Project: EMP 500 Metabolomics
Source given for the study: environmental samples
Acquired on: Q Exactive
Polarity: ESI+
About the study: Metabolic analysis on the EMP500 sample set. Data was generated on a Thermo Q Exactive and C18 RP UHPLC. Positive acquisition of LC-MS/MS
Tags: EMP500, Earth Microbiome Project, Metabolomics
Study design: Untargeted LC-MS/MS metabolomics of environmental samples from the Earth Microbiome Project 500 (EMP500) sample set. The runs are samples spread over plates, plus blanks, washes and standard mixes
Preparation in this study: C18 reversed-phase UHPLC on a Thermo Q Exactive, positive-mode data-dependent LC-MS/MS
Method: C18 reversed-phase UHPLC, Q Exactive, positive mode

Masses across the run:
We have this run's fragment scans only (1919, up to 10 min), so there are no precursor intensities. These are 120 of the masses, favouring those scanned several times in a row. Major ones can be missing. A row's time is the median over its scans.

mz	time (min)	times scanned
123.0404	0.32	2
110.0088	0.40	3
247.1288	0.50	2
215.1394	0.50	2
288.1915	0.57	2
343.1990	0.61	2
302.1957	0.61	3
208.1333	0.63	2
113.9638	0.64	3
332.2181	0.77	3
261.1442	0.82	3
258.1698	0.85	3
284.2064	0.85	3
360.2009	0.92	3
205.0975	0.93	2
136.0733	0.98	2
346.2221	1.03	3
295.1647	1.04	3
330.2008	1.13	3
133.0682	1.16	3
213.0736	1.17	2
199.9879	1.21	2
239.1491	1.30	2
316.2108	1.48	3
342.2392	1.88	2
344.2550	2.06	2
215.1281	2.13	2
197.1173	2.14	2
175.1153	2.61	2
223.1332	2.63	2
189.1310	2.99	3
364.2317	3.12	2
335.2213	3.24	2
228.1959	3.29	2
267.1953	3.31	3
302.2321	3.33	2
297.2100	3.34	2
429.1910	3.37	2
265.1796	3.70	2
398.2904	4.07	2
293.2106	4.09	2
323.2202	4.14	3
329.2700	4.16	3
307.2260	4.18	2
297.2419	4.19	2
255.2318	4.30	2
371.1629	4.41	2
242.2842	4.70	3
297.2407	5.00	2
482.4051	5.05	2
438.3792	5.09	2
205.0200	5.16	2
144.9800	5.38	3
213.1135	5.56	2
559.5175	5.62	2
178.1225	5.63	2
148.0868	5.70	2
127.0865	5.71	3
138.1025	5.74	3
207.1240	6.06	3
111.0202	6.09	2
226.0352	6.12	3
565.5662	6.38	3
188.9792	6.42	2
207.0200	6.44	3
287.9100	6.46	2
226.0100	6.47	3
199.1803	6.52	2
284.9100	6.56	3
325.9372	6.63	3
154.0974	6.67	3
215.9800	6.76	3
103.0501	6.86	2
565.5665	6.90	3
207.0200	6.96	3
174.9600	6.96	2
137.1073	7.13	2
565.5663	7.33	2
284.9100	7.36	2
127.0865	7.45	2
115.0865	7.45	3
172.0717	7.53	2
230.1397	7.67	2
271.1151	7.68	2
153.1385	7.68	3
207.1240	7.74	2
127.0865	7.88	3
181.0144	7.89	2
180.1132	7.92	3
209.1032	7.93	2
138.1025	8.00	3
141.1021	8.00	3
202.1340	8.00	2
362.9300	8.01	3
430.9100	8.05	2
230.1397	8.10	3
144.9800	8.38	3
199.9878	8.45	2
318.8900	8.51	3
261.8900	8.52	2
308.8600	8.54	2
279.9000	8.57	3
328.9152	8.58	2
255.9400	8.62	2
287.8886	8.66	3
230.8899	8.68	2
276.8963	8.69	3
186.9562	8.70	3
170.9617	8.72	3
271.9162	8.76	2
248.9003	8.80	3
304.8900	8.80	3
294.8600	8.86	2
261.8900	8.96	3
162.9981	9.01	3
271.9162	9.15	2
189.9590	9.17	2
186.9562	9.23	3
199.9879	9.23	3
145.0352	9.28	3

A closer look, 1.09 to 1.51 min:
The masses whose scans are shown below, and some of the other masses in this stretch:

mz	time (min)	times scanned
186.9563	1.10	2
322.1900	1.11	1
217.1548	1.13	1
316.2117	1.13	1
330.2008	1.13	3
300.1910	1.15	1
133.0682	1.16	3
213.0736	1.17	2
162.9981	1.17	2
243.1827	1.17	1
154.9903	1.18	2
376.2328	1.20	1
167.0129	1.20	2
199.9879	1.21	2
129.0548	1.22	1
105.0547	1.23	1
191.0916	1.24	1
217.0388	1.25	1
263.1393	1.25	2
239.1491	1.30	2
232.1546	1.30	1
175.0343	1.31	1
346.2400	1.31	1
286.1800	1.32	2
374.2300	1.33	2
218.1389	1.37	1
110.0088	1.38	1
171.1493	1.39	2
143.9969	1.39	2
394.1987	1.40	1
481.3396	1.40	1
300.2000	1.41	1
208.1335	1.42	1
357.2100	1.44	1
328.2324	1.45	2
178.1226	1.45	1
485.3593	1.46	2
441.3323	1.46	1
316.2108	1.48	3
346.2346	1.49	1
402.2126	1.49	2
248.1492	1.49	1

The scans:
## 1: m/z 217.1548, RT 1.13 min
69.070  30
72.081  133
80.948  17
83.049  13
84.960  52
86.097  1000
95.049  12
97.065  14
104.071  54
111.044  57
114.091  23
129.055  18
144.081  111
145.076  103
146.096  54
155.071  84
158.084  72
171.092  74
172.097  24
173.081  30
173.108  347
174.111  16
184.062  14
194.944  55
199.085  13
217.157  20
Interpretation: Ion C10H21N2O3+, likely [M+H]+ of C10H20N2O3; structure open. Confidence 0.97.

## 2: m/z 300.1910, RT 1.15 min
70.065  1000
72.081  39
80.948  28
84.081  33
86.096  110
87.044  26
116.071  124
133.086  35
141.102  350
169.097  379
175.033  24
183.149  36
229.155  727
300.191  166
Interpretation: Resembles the [M+H]+ spectrum of diprotin A (CCC(C)C(N)C(=O)N1CCCC1C(=O)NC(C(=O)O)C(C)CC, m/z 342.2387); the precursor differs by -C3H6. 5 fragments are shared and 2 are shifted. Formula C14H25N3O4, [M+H]+.

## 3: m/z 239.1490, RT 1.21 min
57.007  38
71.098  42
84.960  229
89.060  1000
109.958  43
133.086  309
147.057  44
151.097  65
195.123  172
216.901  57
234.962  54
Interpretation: Likely pentaethylene glycol, OCCOCCOCCOCCOCCO or a close isomer (C10H22O6, [M+H]+). Confidence 0.81.
Possible structures for C10H22O6 [M+H]+ (probability): 43% pentaethylene glycol, OCCOCCOCCOCCOCCO; 57% something else

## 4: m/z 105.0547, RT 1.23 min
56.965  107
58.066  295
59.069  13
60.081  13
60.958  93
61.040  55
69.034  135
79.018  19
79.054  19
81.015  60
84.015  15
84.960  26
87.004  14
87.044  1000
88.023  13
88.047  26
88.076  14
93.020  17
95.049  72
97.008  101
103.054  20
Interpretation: Ion C4H9O3+, likely [M+H]+ of C4H8O3; structure open. Confidence 0.98.
Possible structures for C4H8O3 [M+H]+ (probability): 12% 4-Hydroxybutyric acid, O=C(O)CCCO; 12% 3-hydroxybutyric acid, CC(O)CC(=O)O; 76% something else

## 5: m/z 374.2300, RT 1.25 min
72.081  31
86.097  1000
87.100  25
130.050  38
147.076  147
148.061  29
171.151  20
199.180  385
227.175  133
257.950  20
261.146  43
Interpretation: Tentatively Ile-Ile-Glu, CCC(C)C(N)C(=O)NC(C(=O)NC(CCC(=O)O)C(=O)O)C(C)CC or a related isomer (C17H31N3O6, [M+H]+). Confidence 0.51.
Possible structures for C17H31N3O6 [M+H]+ (probability): 16% Ile-Ile-Glu, CCC(C)C(N)C(=O)NC(C(=O)NC(CCC(=O)O)C(=O)O)C(C)CC; 10% Leu-Leu-Glu, CC(C)CC(N)C(=O)NC(CC(C)C)C(=O)NC(CCC(=O)O)C(=O)O; 7% Ile-Leu-Glu, CCC(C)C(N)C(=O)NC(CC(C)C)C(=O)NC(CCC(=O)O)C(=O)O; 5% Leu-Ile-Glu, CCC(C)C(NC(=O)C(N)CC(C)C)C(=O)NC(CCC(=O)O)C(=O)O; 62% something else

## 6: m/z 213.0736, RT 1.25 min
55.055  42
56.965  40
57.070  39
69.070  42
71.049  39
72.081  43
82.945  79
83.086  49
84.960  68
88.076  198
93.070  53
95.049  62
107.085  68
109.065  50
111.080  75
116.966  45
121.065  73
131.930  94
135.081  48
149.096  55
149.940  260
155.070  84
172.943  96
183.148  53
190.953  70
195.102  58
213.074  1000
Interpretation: Best ion formula, uncertain: C8H14NaO5+. This spectrum alone may not be enough to confirm it.

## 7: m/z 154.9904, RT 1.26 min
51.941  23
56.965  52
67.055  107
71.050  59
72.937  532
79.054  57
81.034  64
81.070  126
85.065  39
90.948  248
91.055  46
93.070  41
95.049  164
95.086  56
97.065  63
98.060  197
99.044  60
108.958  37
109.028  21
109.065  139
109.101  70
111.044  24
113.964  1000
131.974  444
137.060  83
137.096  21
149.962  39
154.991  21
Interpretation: Likely inorganic or metal-containing ion. Confidence 0.80.

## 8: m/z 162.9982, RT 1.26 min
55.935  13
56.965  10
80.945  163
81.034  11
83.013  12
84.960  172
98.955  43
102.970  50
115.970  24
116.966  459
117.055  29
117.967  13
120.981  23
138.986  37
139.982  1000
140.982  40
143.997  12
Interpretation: Likely inorganic or metal-containing ion. Confidence 0.80.

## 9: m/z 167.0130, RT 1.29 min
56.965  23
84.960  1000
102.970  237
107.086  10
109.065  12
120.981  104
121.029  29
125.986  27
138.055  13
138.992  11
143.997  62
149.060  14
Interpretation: Likely inorganic or metal-containing ion. Confidence 0.80.

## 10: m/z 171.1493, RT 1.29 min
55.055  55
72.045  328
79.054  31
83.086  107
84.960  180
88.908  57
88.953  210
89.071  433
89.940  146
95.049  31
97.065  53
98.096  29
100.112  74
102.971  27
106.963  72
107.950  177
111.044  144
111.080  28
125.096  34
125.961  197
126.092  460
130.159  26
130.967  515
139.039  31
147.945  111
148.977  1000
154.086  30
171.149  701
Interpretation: Ion formula C9H19N2O+; adduct and structure open. A better scan would help confirm this. Much of the strong signal is not assigned to this ion.

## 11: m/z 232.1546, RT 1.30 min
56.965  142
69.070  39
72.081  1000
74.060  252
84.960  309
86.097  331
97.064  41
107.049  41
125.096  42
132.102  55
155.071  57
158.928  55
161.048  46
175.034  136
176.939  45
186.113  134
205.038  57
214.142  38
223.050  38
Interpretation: Ion formula C11H22NO4+; adduct and structure open. Confidence 1.00.

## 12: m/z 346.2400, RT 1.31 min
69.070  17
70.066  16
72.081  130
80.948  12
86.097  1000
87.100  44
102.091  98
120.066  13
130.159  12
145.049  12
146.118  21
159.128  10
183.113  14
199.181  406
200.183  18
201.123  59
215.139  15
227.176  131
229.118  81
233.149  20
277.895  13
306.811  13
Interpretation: Low-mass fragments fit 86.097 C5H12N+, 72.081 C4H10N+. Often a marker: 86.097 (leucine or isoleucine immonium); isomers are possible.

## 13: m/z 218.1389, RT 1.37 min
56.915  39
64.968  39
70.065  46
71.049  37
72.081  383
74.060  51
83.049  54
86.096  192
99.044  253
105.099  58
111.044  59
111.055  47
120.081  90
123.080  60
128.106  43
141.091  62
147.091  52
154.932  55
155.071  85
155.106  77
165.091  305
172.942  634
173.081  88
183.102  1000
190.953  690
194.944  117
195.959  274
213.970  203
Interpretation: Ion formula C10H20NO4+; adduct and structure open. Confidence 0.99.

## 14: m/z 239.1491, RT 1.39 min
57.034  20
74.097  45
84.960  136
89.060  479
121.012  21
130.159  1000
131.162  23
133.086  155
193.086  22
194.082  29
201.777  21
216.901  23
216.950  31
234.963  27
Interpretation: Best ion formula, uncertain: C10H23O6+. Much of the strong signal is not assigned to this ion.

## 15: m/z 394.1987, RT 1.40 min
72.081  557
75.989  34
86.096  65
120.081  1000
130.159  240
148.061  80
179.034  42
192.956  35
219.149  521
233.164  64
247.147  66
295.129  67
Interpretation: Ion C19H28N3O6+, likely [M+H]+ of C19H27N3O6; structure open. Confidence 0.97.
Possible structures for C19H27N3O6 [M+H]+ (probability): 23% Phe-Val-Glu, CC(C)C(NC(=O)C(N)Cc1ccccc1)C(=O)NC(CCC(=O)O)C(=O)O; 5% Val-Phe-Glu, CC(C)C(N)C(=O)NC(Cc1ccccc1)C(=O)NC(CCC(=O)O)C(=O)O; 72% something else

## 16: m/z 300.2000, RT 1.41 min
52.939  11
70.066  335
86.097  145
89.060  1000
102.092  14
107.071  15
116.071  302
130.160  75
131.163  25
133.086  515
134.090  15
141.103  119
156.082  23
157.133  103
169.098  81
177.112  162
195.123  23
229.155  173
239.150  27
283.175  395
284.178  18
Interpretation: Ion formula C12H30NO7+; adduct and structure open. Confidence 1.00. Likely class: Organooxygen compounds.

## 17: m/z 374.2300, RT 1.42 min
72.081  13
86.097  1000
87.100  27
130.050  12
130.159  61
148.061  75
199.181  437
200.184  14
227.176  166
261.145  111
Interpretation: Tentatively Ile-Ile-Glu, CCC(C)C(N)C(=O)NC(C(=O)NC(CCC(=O)O)C(=O)O)C(C)CC or a related isomer (C17H31N3O6, [M+H]+). Confidence 0.51.
Possible structures for C17H31N3O6 [M+H]+ (probability): 16% Ile-Ile-Glu, CCC(C)C(N)C(=O)NC(C(=O)NC(CCC(=O)O)C(=O)O)C(C)CC; 10% Leu-Leu-Glu, CC(C)CC(N)C(=O)NC(CC(C)C)C(=O)NC(CCC(=O)O)C(=O)O; 7% Ile-Leu-Glu, CCC(C)C(N)C(=O)NC(CC(C)C)C(=O)NC(CCC(=O)O)C(=O)O; 5% Leu-Ile-Glu, CCC(C)C(NC(=O)C(N)CC(C)C)C(=O)NC(CCC(=O)O)C(=O)O; 62% something else

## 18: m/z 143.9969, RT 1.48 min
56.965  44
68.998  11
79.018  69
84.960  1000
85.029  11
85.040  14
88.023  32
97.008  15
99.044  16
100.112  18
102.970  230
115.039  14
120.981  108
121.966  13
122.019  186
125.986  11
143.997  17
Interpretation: Likely inorganic or metal-containing ion. Confidence 0.80.

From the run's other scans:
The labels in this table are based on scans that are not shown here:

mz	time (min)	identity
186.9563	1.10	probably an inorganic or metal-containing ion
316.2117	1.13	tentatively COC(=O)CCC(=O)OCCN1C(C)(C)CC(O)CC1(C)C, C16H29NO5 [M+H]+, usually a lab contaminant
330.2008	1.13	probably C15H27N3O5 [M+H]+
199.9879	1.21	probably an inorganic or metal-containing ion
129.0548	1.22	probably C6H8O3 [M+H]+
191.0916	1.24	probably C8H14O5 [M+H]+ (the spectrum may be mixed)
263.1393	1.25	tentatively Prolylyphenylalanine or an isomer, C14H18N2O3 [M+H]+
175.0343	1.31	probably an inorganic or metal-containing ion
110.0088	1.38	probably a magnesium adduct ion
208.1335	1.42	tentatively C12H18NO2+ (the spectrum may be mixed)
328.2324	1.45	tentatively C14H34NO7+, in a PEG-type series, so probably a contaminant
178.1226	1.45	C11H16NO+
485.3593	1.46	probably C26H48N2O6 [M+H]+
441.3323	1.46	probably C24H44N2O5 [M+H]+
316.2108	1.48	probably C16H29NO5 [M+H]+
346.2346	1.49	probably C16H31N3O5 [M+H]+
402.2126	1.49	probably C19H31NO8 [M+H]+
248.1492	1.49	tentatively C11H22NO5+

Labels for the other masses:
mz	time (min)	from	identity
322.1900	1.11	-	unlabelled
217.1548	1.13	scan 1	probably C10H20N2O3 [M+H]+
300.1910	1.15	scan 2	probably C14H25N3O4 [M+H]+
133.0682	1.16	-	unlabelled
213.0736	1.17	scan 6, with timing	probably [M+Na]+ of the molecule that gives 191.0916 (C8H14O5)
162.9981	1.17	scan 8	probably an inorganic or metal-containing ion
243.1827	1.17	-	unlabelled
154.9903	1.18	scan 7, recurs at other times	probably an inorganic or metal-containing ion (perhaps background, or a peak's tail)
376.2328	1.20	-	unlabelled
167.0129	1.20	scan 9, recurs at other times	probably an inorganic or metal-containing ion (perhaps background, or a peak's tail)
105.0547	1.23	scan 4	probably C4H8O3 [M+H]+
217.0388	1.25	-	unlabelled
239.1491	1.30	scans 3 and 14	likely pentaethylene glycol or an isomer, C10H22O6 [M+H]+, usually a lab contaminant
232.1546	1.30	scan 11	C11H22NO4+
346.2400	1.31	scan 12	unlabelled
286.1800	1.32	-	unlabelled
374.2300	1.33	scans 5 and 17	tentatively Ile-Ile-Glu or an isomer, C17H31N3O6 [M+H]+
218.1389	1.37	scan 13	C10H20NO4+
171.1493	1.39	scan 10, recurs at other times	probably C9H19N2O+ (the spectrum may be mixed) (perhaps background, or a peak's tail)
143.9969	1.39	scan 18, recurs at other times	probably an inorganic or metal-containing ion (perhaps background, or a peak's tail)
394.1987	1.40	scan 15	probably C19H27N3O6 [M+H]+
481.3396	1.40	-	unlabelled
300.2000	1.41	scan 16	C12H30NO7+
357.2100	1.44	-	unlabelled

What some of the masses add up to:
- At 1.24 min, 2 masses probably come from one molecule, C8H14O5: 191.0916 [M+H]+ and 213.0736 [M+Na]+.